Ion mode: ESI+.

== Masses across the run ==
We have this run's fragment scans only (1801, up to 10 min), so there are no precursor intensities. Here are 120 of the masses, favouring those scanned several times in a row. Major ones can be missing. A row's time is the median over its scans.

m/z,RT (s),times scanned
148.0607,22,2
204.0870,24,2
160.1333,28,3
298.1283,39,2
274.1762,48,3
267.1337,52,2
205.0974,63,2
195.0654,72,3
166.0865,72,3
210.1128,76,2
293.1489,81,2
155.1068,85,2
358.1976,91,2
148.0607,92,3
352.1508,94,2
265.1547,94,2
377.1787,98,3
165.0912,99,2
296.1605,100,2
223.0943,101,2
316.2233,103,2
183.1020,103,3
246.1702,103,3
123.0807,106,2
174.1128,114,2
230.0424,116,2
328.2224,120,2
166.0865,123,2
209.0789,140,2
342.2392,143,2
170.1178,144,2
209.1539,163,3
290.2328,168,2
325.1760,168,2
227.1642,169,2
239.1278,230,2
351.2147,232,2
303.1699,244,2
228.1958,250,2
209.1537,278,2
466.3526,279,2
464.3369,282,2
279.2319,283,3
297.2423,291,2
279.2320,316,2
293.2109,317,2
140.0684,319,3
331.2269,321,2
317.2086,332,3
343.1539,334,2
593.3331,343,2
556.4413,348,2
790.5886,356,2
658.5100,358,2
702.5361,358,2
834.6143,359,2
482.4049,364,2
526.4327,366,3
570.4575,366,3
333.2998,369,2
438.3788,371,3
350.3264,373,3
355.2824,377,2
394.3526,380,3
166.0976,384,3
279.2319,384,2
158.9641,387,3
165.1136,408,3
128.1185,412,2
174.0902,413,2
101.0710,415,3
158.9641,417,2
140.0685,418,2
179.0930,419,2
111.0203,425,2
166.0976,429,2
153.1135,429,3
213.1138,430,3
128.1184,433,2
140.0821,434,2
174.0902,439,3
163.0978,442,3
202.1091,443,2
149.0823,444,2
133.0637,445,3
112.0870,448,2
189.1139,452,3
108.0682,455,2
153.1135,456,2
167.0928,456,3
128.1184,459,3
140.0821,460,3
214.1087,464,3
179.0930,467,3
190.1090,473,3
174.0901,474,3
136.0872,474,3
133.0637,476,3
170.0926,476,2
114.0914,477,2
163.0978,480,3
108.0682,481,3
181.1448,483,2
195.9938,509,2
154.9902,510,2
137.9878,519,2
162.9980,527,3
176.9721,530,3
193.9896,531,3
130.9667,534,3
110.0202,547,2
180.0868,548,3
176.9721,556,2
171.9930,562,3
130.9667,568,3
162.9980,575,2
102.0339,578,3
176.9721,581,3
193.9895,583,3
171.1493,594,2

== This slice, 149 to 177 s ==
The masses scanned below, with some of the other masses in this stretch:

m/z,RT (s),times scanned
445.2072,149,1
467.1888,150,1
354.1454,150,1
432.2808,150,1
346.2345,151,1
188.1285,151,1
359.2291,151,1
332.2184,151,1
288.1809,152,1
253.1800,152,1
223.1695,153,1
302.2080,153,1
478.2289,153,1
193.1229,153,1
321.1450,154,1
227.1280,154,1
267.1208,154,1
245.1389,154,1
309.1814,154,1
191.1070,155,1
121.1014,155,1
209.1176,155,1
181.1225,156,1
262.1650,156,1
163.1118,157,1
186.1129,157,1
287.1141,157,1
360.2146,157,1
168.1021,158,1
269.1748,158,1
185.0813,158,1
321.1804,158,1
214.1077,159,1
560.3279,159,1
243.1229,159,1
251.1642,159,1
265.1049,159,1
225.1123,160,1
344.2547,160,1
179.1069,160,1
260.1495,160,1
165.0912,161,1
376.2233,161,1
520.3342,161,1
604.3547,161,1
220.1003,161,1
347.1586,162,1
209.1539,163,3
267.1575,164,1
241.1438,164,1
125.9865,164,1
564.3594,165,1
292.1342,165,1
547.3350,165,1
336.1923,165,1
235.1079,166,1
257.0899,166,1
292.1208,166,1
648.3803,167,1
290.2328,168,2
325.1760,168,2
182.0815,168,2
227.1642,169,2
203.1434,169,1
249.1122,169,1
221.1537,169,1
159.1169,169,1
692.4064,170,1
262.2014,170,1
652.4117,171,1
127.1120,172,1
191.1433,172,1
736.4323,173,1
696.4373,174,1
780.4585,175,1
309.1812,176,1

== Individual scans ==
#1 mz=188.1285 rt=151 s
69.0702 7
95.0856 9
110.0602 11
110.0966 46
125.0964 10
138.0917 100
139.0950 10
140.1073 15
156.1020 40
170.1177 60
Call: Ion C9H18NO3+, likely [M+H]+ of C9H17NO3; structure open.
Assigned peaks: m/z 69.0702 C5H9+; m/z 95.0856 C7H11+ (loss of C2H7NO3); m/z 110.0602 C6H8NO+; m/z 110.0966 C7H12N+ (loss of C2H6O3); m/z 125.0964 C8H13O+ (loss of CH5NO2); m/z 138.0917 C8H12NO+; m/z 140.1073 C8H14NO+ (loss of CH4O2); m/z 156.1020 C8H14NO2+ (loss of CH4O); m/z 170.1177 C9H16NO2+ (loss of H2O)

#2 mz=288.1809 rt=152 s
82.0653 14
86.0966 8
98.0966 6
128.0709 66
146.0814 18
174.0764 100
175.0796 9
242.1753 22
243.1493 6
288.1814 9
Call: Ion C14H26NO5+, likely [M+H]+ of C14H25NO5; structure open. Likely class: Carboxylic acids and derivatives.
Assigned peaks: m/z 82.0653 C5H8N+; m/z 86.0966 C5H12N+; m/z 98.0966 C6H12N+; m/z 128.0709 C6H10NO2+; m/z 146.0814 C6H12NO3+; m/z 174.0764 C7H12NO4+; m/z 242.1753 C13H24NO3+ (loss of CH2O2); m/z 288.1814 precursor

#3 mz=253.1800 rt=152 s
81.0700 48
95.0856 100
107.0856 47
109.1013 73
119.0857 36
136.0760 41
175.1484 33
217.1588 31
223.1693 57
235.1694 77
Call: Composition C15H25O3+; not identified further.
Assigned peaks: m/z 81.0700 C6H9+; m/z 95.0856 C7H11+; m/z 107.0856 C8H11+; m/z 109.1013 C8H13+; m/z 119.0857 C9H11+; m/z 175.1484 C13H19+ (loss of C2H6O3); m/z 217.1588 C15H21O+ (loss of 2 H2O); m/z 223.1693 C14H23O2+ (loss of CH2O); m/z 235.1694 C15H23O2+ (loss of H2O)

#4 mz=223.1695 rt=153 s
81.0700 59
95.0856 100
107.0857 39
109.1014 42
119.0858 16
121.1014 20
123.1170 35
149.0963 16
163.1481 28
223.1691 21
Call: Composition C14H23O2+; not identified further.
Assigned peaks: m/z 81.0700 C6H9+; m/z 95.0856 C7H11+; m/z 107.0857 C8H11+; m/z 109.1014 C8H13+; m/z 119.0858 C9H11+; m/z 121.1014 C9H13+; m/z 123.1170 C9H15+; m/z 149.0963 C10H13O+ (loss of C4H10O); m/z 163.1481 C12H19+ (loss of C2H4O2); m/z 223.1691 precursor

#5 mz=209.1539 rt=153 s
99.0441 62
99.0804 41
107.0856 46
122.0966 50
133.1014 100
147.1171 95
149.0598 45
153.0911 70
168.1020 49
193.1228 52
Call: Formula only (level 4): ion C13H21O2+; adduct uncertain.
Assigned peaks: m/z 99.0441 C5H7O2+; m/z 99.0804 C6H11O+; m/z 107.0856 C8H11+; m/z 133.1014 C10H13+ (loss of C3H8O2); m/z 147.1171 C11H15+ (loss of C2H6O2); m/z 153.0911 C9H13O2+ (loss of C4H8); m/z 193.1228 C12H17O2+ (loss of CH4)

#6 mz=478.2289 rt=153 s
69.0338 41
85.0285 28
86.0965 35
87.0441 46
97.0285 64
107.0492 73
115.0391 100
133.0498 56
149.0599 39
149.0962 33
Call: Composition C21H36NO11+; not identified further. Likely class: Fatty Acyls.
Assigned peaks: m/z 69.0338 C4H5O+; m/z 85.0285 C4H5O2+; m/z 87.0441 C4H7O2+; m/z 97.0285 C5H5O2+; m/z 107.0492 C7H7O+; m/z 115.0391 C5H7O3+; m/z 133.0498 C5H9O4+; m/z 149.0599 C9H9O2+; m/z 149.0962 C10H13O+

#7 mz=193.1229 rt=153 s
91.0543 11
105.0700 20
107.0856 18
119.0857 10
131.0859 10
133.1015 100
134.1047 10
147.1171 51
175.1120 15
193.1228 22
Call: Composition C12H17O2+; not identified further.
Assigned peaks: m/z 91.0543 C7H7+; m/z 105.0700 C8H9+ (loss of C4H8O2); m/z 107.0856 C8H11+ (loss of C4H6O2); m/z 119.0857 C9H11+ (loss of C3H6O2); m/z 131.0859 C10H11+ (loss of C2H6O2); m/z 133.1015 C10H13+ (loss of C2H4O2); m/z 147.1171 C11H15+ (loss of CH2O2); m/z 175.1120 C12H15O+ (loss of H2O); m/z 193.1228 precursor

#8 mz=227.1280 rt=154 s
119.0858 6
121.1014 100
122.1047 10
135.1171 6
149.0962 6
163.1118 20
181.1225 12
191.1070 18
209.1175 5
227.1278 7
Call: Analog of 2-Methyl-3-methoxy-4-phenylbutyric acid (COC(Cc1ccccc1)C(C)C(=O)O); mass difference +18.0106, +H2O. Ion formula C12H19O4+. The link is tentative.
Assigned peaks: m/z 119.0858 C9H11+; m/z 121.1014 C9H13+; m/z 135.1171 C10H15+ (loss of C2H4O4); m/z 149.0962 C10H13O+ (loss of C2H6O3); m/z 163.1118 C11H15O+ (loss of CH2O2 + H2O); m/z 181.1225 C11H17O2+ (loss of CH2O2); m/z 191.1070 C12H15O2+ (loss of 2 H2O); m/z 209.1175 C12H17O3+ (loss of H2O); m/z 227.1278 precursor

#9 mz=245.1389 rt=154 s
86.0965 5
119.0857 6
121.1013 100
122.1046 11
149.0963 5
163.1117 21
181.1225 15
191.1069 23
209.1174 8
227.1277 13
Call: Ion C12H21O5+, likely [M+H]+ of C12H20O5; structure open.
Assigned peaks: m/z 119.0857 C9H11+; m/z 121.1013 C9H13+; m/z 149.0963 C10H13O+; m/z 163.1117 C11H15O+; m/z 181.1225 C11H17O2+ (loss of CH2O2 + H2O); m/z 191.1069 C12H15O2+ (loss of 3 H2O); m/z 209.1174 C12H17O3+ (loss of 2 H2O); m/z 227.1277 C12H19O4+ (loss of H2O)

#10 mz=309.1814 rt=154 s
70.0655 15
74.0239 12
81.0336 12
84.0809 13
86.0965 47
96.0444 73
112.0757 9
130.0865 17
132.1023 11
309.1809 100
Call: Tentative composition C16H25N2O4+. Likely class: Carboxylic acids and derivatives.
Assigned peaks: m/z 70.0655 C4H8N+; m/z 74.0239 C2H4NO2+; m/z 81.0336 C5H5O+; m/z 84.0809 C5H10N+; m/z 86.0965 C5H12N+; m/z 96.0444 C5H6NO+; m/z 112.0757 C6H10NO+; m/z 130.0865 C6H12NO2+; m/z 132.1023 C6H14NO2+; m/z 309.1809 precursor

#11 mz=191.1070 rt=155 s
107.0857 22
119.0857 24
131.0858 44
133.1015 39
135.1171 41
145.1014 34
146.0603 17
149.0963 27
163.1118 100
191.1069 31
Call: Composition C12H15O2+; not identified further.
Assigned peaks: m/z 107.0857 C8H11+ (loss of C4H4O2); m/z 119.0857 C9H11+ (loss of C3H4O2); m/z 131.0858 C10H11+ (loss of C2H4O2); m/z 133.1015 C10H13+ (loss of C2H2O2); m/z 135.1171 C10H15+ (loss of C2O2); m/z 145.1014 C11H13+ (loss of CH2O2); m/z 149.0963 C10H13O+ (loss of C2H2O); m/z 163.1118 C11H15O+ (loss of CO); m/z 191.1069 precursor

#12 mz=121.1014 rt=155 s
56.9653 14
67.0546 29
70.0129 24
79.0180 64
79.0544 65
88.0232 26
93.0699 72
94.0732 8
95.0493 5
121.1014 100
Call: Composition C9H13+; not identified further.
Assigned peaks: m/z 67.0546 C5H7+ (loss of C4H6); m/z 79.0544 C6H7+ (loss of C3H6); m/z 93.0699 C7H9+ (loss of C2H4); m/z 121.1014 precursor

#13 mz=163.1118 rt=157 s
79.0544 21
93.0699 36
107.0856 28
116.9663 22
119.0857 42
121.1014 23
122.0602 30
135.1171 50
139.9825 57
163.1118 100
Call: Composition C11H15O+; not identified further.
Assigned peaks: m/z 79.0544 C6H7+ (loss of C5H8O); m/z 93.0699 C7H9+ (loss of C4H6O); m/z 107.0856 C8H11+ (loss of C3H4O); m/z 119.0857 C9H11+ (loss of C2H4O); m/z 121.1014 C9H13+ (loss of C2H2O); m/z 135.1171 C10H15+ (loss of CO); m/z 163.1118 precursor

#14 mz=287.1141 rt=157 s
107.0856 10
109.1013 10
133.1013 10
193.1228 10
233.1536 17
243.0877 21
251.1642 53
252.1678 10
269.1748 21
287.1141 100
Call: Composition C14H15N4O3+; not identified further. A better scan would help confirm this.

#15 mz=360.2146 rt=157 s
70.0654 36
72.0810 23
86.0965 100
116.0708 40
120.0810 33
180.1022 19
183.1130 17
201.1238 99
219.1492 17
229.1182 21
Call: Ion C16H30N3O6+, likely [M+H]+ of C16H29N3O6; structure open.
Ranked candidates for C16H29N3O6 [M+H]+: Ile-Asp-Ile, CCC(C)C(N)C(=O)NC(CC(=O)O)C(=O)NC(C(=O)O)C(C)CC 13%; Leu-Asp-Ile, CCC(C)C(NC(=O)C(CC(=O)O)NC(=O)C(N)CC(C)C)C(=O)O 8%; Ile-Asp-Leu, CCC(C)C(N)C(=O)NC(CC(=O)O)C(=O)NC(CC(C)C)C(=O)O 6%; Leu-Asp-Leu, CC(C)CC(N)C(=O)NC(CC(=O)O)C(=O)NC(CC(C)C)C(=O)O 6%; something else 67%
Assigned peaks: m/z 70.0654 C4H8N+; m/z 72.0810 C4H10N+; m/z 86.0965 C5H12N+; m/z 116.0708 C5H10NO2+; m/z 120.0810 C8H10N+; m/z 180.1022 C10H14NO2+; m/z 183.1130 C9H15N2O2+; m/z 201.1238 C9H17N2O3+; m/z 219.1492 C13H19N2O+; m/z 229.1182 C10H17N2O4+

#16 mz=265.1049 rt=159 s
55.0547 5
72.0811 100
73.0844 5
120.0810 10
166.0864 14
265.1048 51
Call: Tentative composition C12H18NaO5+. A better scan would help confirm this. Some main peaks are unassigned, so the spectrum may be mixed.

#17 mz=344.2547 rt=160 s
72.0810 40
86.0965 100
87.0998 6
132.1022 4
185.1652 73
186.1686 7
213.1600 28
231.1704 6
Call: Ion C17H34N3O4+, likely [M+H]+ of C17H33N3O4; structure open. Likely class: Polypeptides.
Ranked candidates for C17H33N3O4 [M+H]+: Val-Ile-Ile, CCC(C)C(NC(=O)C(NC(=O)C(N)C(C)C)C(C)CC)C(=O)O 6%; Val-Ile-Leu, CCC(C)C(NC(=O)C(N)C(C)C)C(=O)NC(CC(C)C)C(=O)O 4%; Val-Leu-Ile, CCC(C)C(NC(=O)C(CC(C)C)NC(=O)C(N)C(C)C)C(=O)O 3%; something else 87%
Assigned peaks: m/z 72.0810 C4H10N+; m/z 86.0965 C5H12N+; m/z 132.1022 C6H14NO2+; m/z 185.1652 C10H21N2O+; m/z 213.1600 C11H21N2O2+; m/z 231.1704 C11H23N2O3+

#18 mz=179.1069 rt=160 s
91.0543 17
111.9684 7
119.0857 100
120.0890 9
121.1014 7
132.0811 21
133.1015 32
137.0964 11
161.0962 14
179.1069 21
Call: Ion C11H15O2+, likely [M+H]+ of C11H14O2; structure open.
Assigned peaks: m/z 91.0543 C7H7+ (loss of C4H8O2); m/z 119.0857 C9H11+ (loss of C2H4O2); m/z 121.1014 C9H13+ (loss of C2H2O2); m/z 133.1015 C10H13+ (loss of CH2O2); m/z 137.0964 C9H13O+ (loss of C2H2O); m/z 161.0962 C11H13O+ (loss of H2O); m/z 179.1069 precursor

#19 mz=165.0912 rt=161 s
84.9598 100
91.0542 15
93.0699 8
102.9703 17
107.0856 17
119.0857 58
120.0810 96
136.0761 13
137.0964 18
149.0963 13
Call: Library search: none. No confident formula. Precursor loses CO to 137.0964, CH2O2 to 119.0857. By mass alone: 149.0963 C10H13O+, 137.0964 C9H13O+, 136.0761 C8H10NO+, 120.0810 C8H10N+, 119.0857 C9H11+, 107.0856 C8H11+, 93.0699 C7H9+, 91.0542 C7H7+.

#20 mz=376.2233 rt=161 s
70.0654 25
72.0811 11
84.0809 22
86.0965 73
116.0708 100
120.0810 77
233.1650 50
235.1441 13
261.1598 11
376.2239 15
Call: Tentatively Leu-Phe-Pro, CC(C)CC(N)C(=O)NC(Cc1ccccc1)C(=O)N1CCCC1C(=O)O or a related isomer (C20H29N3O4, [M+H]+).
Ranked candidates for C20H29N3O4 [M+H]+: Leu-Phe-Pro, CC(C)CC(N)C(=O)NC(Cc1ccccc1)C(=O)N1CCCC1C(=O)O 7%; Ile-Phe-Pro, CCC(C)C(N)C(=O)NC(Cc1ccccc1)C(=O)N1CCCC1C(=O)O 3%; something else 90%
Assigned peaks: m/z 70.0654 C4H8N+; m/z 72.0811 C4H10N+; m/z 84.0809 C5H10N+; m/z 86.0965 C5H12N+; m/z 116.0708 C5H10NO2+; m/z 120.0810 C8H10N+; m/z 233.1650 C14H21N2O+; m/z 235.1441 C13H19N2O2+; m/z 261.1598 C15H21N2O2+; m/z 376.2239 precursor

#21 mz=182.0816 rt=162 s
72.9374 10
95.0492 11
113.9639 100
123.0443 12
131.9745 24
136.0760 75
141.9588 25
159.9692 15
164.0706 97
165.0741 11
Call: Ion C9H12NO3+, likely [M+H]+ of C9H11NO3; structure open.
Assigned peaks: m/z 95.0492 C6H7O+ (loss of C3H5NO2); m/z 123.0443 C7H7O2+ (loss of C2H5NO); m/z 136.0760 C8H10NO+ (loss of CH2O2); m/z 164.0706 C9H10NO2+ (loss of H2O)

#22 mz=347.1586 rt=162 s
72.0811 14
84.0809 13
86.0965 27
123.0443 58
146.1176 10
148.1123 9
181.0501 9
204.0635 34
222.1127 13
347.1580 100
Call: Tentative composition C16H24N2NaO5+. Another ion of the same compound would help confirm this.
Assigned peaks: m/z 72.0811 C4H10N+; m/z 84.0809 C5H10N+; m/z 86.0965 C5H12N+; m/z 123.0443 C7H7O2+; m/z 146.1176 C7H16NO2+; m/z 148.1123 C10H14N+; m/z 181.0501 C9H9O4+; m/z 204.0635 C9H11NNaO3+; m/z 222.1127 C12H16NO3+; m/z 347.1580 precursor

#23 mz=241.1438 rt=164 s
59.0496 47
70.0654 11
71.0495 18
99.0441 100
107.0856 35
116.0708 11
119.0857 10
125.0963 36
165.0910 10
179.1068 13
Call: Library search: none. No confident formula. By mass alone: 125.0963 C8H13O+, 119.0857 C9H11+, 107.0856 C8H11+, 99.0441 C5H7O2+, 71.0495 C4H7O+, 70.0654 C4H8N+, 59.0496 C3H7O+.

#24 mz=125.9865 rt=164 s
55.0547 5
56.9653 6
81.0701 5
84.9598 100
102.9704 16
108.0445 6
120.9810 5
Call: Probably not a sample metabolite as such: calcium adduct ion, CaC3H4NO2+.

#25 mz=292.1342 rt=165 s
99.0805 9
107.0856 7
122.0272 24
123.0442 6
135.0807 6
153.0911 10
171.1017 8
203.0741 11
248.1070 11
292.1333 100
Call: Ion C14H23NNaO2S+, likely [M+Na]+ of C14H23NO2S; structure open. Another ion of the same compound would help confirm this.
Assigned peaks: m/z 99.0805 C6H11O+; m/z 107.0856 C8H11+; m/z 122.0272 C3H8NO2S+; m/z 123.0442 C7H7O2+; m/z 135.0807 C9H11O+; m/z 153.0911 C9H13O2+; m/z 171.1017 C10H14NNa+•; m/z 203.0741 C10H14NNaS+•; m/z 292.1333 precursor

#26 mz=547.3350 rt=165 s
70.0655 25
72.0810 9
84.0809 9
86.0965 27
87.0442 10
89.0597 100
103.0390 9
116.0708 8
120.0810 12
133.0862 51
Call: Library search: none. No confident formula. By mass alone: 133.0862 C6H13O3+, 120.0810 C8H10N+, 116.0708 C5H10NO2+, 103.0390 C4H7O3+, 89.0597 C4H9O2+, 87.0442 C4H7O2+, 86.0965 C5H12N+, 84.0809 C5H10N+, 72.0810 C4H10N+, 70.0655 C4H8N+.

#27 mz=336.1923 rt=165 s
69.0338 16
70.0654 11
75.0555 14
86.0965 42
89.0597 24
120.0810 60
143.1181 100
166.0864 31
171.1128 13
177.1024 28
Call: Tentatively Gly-Leu-Phe, CC(C)CC(NC(=O)CN)C(=O)NC(Cc1ccccc1)C(=O)O or a related isomer (C17H25N3O4, [M+H]+).
Ranked candidates for C17H25N3O4 [M+H]+: Gly-Leu-Phe, CC(C)CC(NC(=O)CN)C(=O)NC(Cc1ccccc1)C(=O)O 28%; Gly-Phe-Leu, CC(C)CC(NC(=O)C(Cc1ccccc1)NC(=O)CN)C(=O)O 5%; Gly-Phe-Ile, CCC(C)C(NC(=O)C(Cc1ccccc1)NC(=O)CN)C(=O)O 5%; Gly-Ile-Phe, CCC(C)C(NC(=O)CN)C(=O)NC(Cc1ccccc1)C(=O)O 5%; something else 57%
Assigned peaks: m/z 69.0338 C4H5O+; m/z 70.0654 C4H8N+; m/z 75.0555 C2H7N2O+; m/z 86.0965 C5H12N+; m/z 120.0810 C8H10N+; m/z 143.1181 C7H15N2O+; m/z 166.0864 C9H12NO2+; m/z 171.1128 C8H15N2O2+; m/z 177.1024 C10H13N2O+

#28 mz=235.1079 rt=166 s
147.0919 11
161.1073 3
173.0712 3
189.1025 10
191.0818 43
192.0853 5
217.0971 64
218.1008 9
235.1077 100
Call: Tentatively 4-(2-hydroxyethyl)-6,7-dimethyl-1H-quinoxaline-2,3-dione, Cc1cc2[nH]c(=O)c(=O)n(CCO)c2cc1C (C12H14N2O3, [M+H]+).
Ranked candidates for C12H14N2O3 [M+H]+: 4-(2-hydroxyethyl)-6,7-dimethyl-1H-quinoxaline-2,3-dione, Cc1cc2[nH]c(=O)c(=O)n(CCO)c2cc1C 56%; something else 44%
Assigned peaks: m/z 147.0919 C9H11N2+ (loss of C3H4O3); m/z 161.1073 C10H13N2+ (loss of C2H2O3); m/z 173.0712 C10H9N2O+ (loss of C2H6O2); m/z 189.1025 C11H13N2O+ (loss of CH2O2); m/z 191.0818 C10H11N2O2+ (loss of C2H4O); m/z 217.0971 C12H13N2O2+ (loss of H2O); m/z 235.1077 precursor

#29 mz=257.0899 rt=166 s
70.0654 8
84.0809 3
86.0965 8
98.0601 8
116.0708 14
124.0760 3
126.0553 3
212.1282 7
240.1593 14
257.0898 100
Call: Elutes with scan 28, and together they fit one molecule, C12H14N2O3, as [M+H]+ there and [M+Na]+ here. The ion is then C12H14N2NaO3+.
Assigned peaks: m/z 70.0654 C4H8N+; m/z 84.0809 C5H10N+; m/z 98.0601 C5H8NO+; m/z 116.0708 C5H10NO2+; m/z 124.0760 C7H10NO+; m/z 126.0553 C6H8NO2+; m/z 257.0898 precursor

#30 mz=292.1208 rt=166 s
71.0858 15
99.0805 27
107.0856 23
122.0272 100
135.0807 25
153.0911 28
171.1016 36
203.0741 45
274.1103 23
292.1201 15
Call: Ion C12H22NO5S+, likely [M+H]+ of C12H21NO5S; structure open.
Assigned peaks: m/z 71.0858 C5H11+; m/z 99.0805 C6H11O+; m/z 107.0856 C8H11+; m/z 122.0272 C3H8NO2S+; m/z 135.0807 C9H11O+; m/z 153.0911 C9H13O2+; m/z 171.1016 C9H15O3+; m/z 203.0741 C9H15O3S+ (loss of C3H7NO2); m/z 274.1103 C12H20NO4S+ (loss of H2O); m/z 292.1201 precursor

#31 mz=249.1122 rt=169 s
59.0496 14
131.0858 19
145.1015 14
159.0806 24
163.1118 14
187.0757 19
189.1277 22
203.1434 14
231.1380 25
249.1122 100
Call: Composition C14H17O4+; not identified further.
Assigned peaks: m/z 59.0496 C3H7O+; m/z 131.0858 C10H11+; m/z 145.1015 C11H13+; m/z 159.0806 C11H11O+ (loss of C3H6O3); m/z 163.1118 C11H15O+ (loss of C3H2O3); m/z 187.0757 C12H11O2+ (loss of C2H6O2); m/z 249.1122 precursor

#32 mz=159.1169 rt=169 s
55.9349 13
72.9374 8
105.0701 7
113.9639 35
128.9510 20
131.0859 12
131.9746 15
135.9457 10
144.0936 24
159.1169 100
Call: Composition C12H15+; not identified further. May be an in-source fragment.

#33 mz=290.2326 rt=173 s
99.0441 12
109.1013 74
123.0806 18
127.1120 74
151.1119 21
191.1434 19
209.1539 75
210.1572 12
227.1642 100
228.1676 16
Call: Ion C15H32NO4+, likely [M+NH4]+ of C15H28O4; structure open.
Assigned peaks: m/z 99.0441 C5H7O2+; m/z 109.1013 C8H13+; m/z 123.0806 C8H11O+; m/z 127.1120 C8H15O+; m/z 151.1119 C10H15O+; m/z 191.1434 C13H19O+; m/z 209.1539 C13H21O2+; m/z 227.1642 C13H23O3+

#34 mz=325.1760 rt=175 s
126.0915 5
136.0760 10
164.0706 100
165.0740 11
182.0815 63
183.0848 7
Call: Tentative composition C16H25N2O5+. Another ion of the same compound would help confirm this.
Assigned peaks: m/z 126.0915 C7H12NO+; m/z 136.0760 C8H10NO+; m/z 164.0706 C9H10NO2+; m/z 182.0815 C9H12NO3+

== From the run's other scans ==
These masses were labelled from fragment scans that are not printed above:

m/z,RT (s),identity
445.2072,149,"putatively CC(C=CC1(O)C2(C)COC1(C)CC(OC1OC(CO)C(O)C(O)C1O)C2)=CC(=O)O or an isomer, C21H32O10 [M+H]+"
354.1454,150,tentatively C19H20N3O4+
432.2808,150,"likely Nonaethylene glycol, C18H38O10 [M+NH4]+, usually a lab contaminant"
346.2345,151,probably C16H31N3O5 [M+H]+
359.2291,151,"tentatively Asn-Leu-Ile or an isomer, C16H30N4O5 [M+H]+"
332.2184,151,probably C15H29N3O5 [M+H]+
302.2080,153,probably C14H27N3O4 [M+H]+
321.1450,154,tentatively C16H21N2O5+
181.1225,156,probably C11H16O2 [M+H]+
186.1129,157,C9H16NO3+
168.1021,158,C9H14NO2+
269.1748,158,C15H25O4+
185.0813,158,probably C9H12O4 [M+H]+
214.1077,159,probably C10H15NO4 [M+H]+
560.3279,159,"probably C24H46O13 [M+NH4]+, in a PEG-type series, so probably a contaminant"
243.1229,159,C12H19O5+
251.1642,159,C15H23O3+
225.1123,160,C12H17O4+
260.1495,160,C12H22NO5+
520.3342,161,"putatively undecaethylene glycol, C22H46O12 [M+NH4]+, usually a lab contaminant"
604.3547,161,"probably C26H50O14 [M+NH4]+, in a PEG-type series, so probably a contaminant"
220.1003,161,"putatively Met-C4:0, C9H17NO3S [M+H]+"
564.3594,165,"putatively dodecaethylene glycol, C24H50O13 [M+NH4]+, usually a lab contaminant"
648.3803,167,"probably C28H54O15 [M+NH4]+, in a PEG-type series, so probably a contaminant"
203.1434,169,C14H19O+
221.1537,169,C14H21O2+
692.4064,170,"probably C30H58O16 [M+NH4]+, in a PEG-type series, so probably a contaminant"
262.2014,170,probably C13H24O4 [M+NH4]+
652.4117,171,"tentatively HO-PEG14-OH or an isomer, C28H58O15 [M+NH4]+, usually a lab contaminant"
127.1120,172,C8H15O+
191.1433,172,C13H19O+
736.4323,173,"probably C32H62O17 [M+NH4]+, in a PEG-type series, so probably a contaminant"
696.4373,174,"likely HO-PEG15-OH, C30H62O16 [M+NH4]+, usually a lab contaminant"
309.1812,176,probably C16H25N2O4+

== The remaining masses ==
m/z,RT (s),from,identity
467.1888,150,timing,probably [M+Na]+ of the molecule that gives 445.2072 (C21H32O10)
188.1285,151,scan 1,probably C9H17NO3 [M+H]+
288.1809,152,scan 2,probably C14H25NO5 [M+H]+
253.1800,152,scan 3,C15H25O3+
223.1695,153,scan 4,C14H23O2+
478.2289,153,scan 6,C21H36NO11+
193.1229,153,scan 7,C12H17O2+
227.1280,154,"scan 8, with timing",probably [M+H-H2O]+ of the molecule that gives 245.1389 (C12H20O5)
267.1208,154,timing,probably [M+Na]+ of the molecule that gives 245.1389 (C12H20O5)
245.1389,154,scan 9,probably C12H20O5 [M+H]+
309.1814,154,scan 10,tentatively C16H25N2O4+
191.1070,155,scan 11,C12H15O2+
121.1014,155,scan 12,C9H13+
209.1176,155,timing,probably [M+H-2H2O]+ of the molecule that gives 245.1389 (C12H20O5)
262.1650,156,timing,probably [M+NH4]+ of the molecule that gives 245.1389 (C12H20O5)
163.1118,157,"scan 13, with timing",probably [M+H-H2O]+ of the molecule that gives 181.1225 (C11H16O2)
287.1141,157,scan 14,probably C14H15N4O3+
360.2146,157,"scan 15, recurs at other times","probably C16H29N3O6 [M+H]+ (perhaps background, or a peak's tail)"
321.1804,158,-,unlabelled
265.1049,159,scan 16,tentatively C12H18NaO5+ (the spectrum may be mixed)
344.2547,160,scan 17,probably C17H33N3O4 [M+H]+
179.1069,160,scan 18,probably C11H14O2 [M+H]+
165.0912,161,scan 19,unlabelled
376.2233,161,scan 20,"tentatively Leu-Phe-Pro or an isomer, C20H29N3O4 [M+H]+"
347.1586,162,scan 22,tentatively C16H24N2NaO5+
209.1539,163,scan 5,C13H21O2+
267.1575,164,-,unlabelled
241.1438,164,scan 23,unlabelled
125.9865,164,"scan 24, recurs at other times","probably a calcium adduct ion (perhaps background, or a peak's tail)"
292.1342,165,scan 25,probably C14H23NO2S [M+Na]+
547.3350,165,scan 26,unlabelled
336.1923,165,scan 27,"tentatively Gly-Leu-Phe or an isomer, C17H25N3O4 [M+H]+"
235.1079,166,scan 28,"tentatively 4-(2-hydroxyethyl)-6,7-dimethyl-1H-quinoxaline-2,3-dione, C12H14N2O3 [M+H]+"
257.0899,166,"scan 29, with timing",probably [M+Na]+ of the molecule that gives 235.1079 (C12H14N2O3)
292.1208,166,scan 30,probably C12H21NO5S [M+H]+
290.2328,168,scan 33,probably C15H28O4 [M+NH4]+
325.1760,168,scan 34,tentatively C16H25N2O5+
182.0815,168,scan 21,probably C9H11NO3 [M+H]+
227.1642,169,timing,probably [M+H-H2O]+ of the molecule that gives 262.2014 (C13H24O4)
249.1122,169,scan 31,C14H17O4+
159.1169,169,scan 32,probably C12H15+
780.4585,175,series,"probably a PEG-type polymer or detergent, one of a series with steps of C2H4O"

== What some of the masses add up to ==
- At 149 s, 2 masses probably come from one molecule, putatively CC(C=CC1(O)C2(C)COC1(C)CC(OC1OC(CO)C(O)C(O)C1O)C2)=CC(=O)O or an isomer (C21H32O10): 445.2072 [M+H]+ and 467.1888 [M+Na]+.
- At 154 s, 5 masses probably come from one molecule, C12H20O5: 245.1389 [M+H]+, 267.1208 [M+Na]+, 262.1650 [M+NH4]+, 227.1280 [M+H-H2O]+ and 209.1176 [M+H-2H2O]+.
- At 156 s, 2 masses probably come from one molecule, C11H16O2: 181.1225 [M+H]+ and 163.1118 [M+H-H2O]+.
- At 166 s, 2 masses probably come from one molecule, tentatively 4-(2-hydroxyethyl)-6,7-dimethyl-1H-quinoxaline-2,3-dione (C12H14N2O3): 235.1079 [M+H]+ and 257.0899 [M+Na]+.
- At 170 s, 2 masses probably come from one molecule, C13H24O4: 262.2014 [M+NH4]+ and 227.1642 [M+H-H2O]+.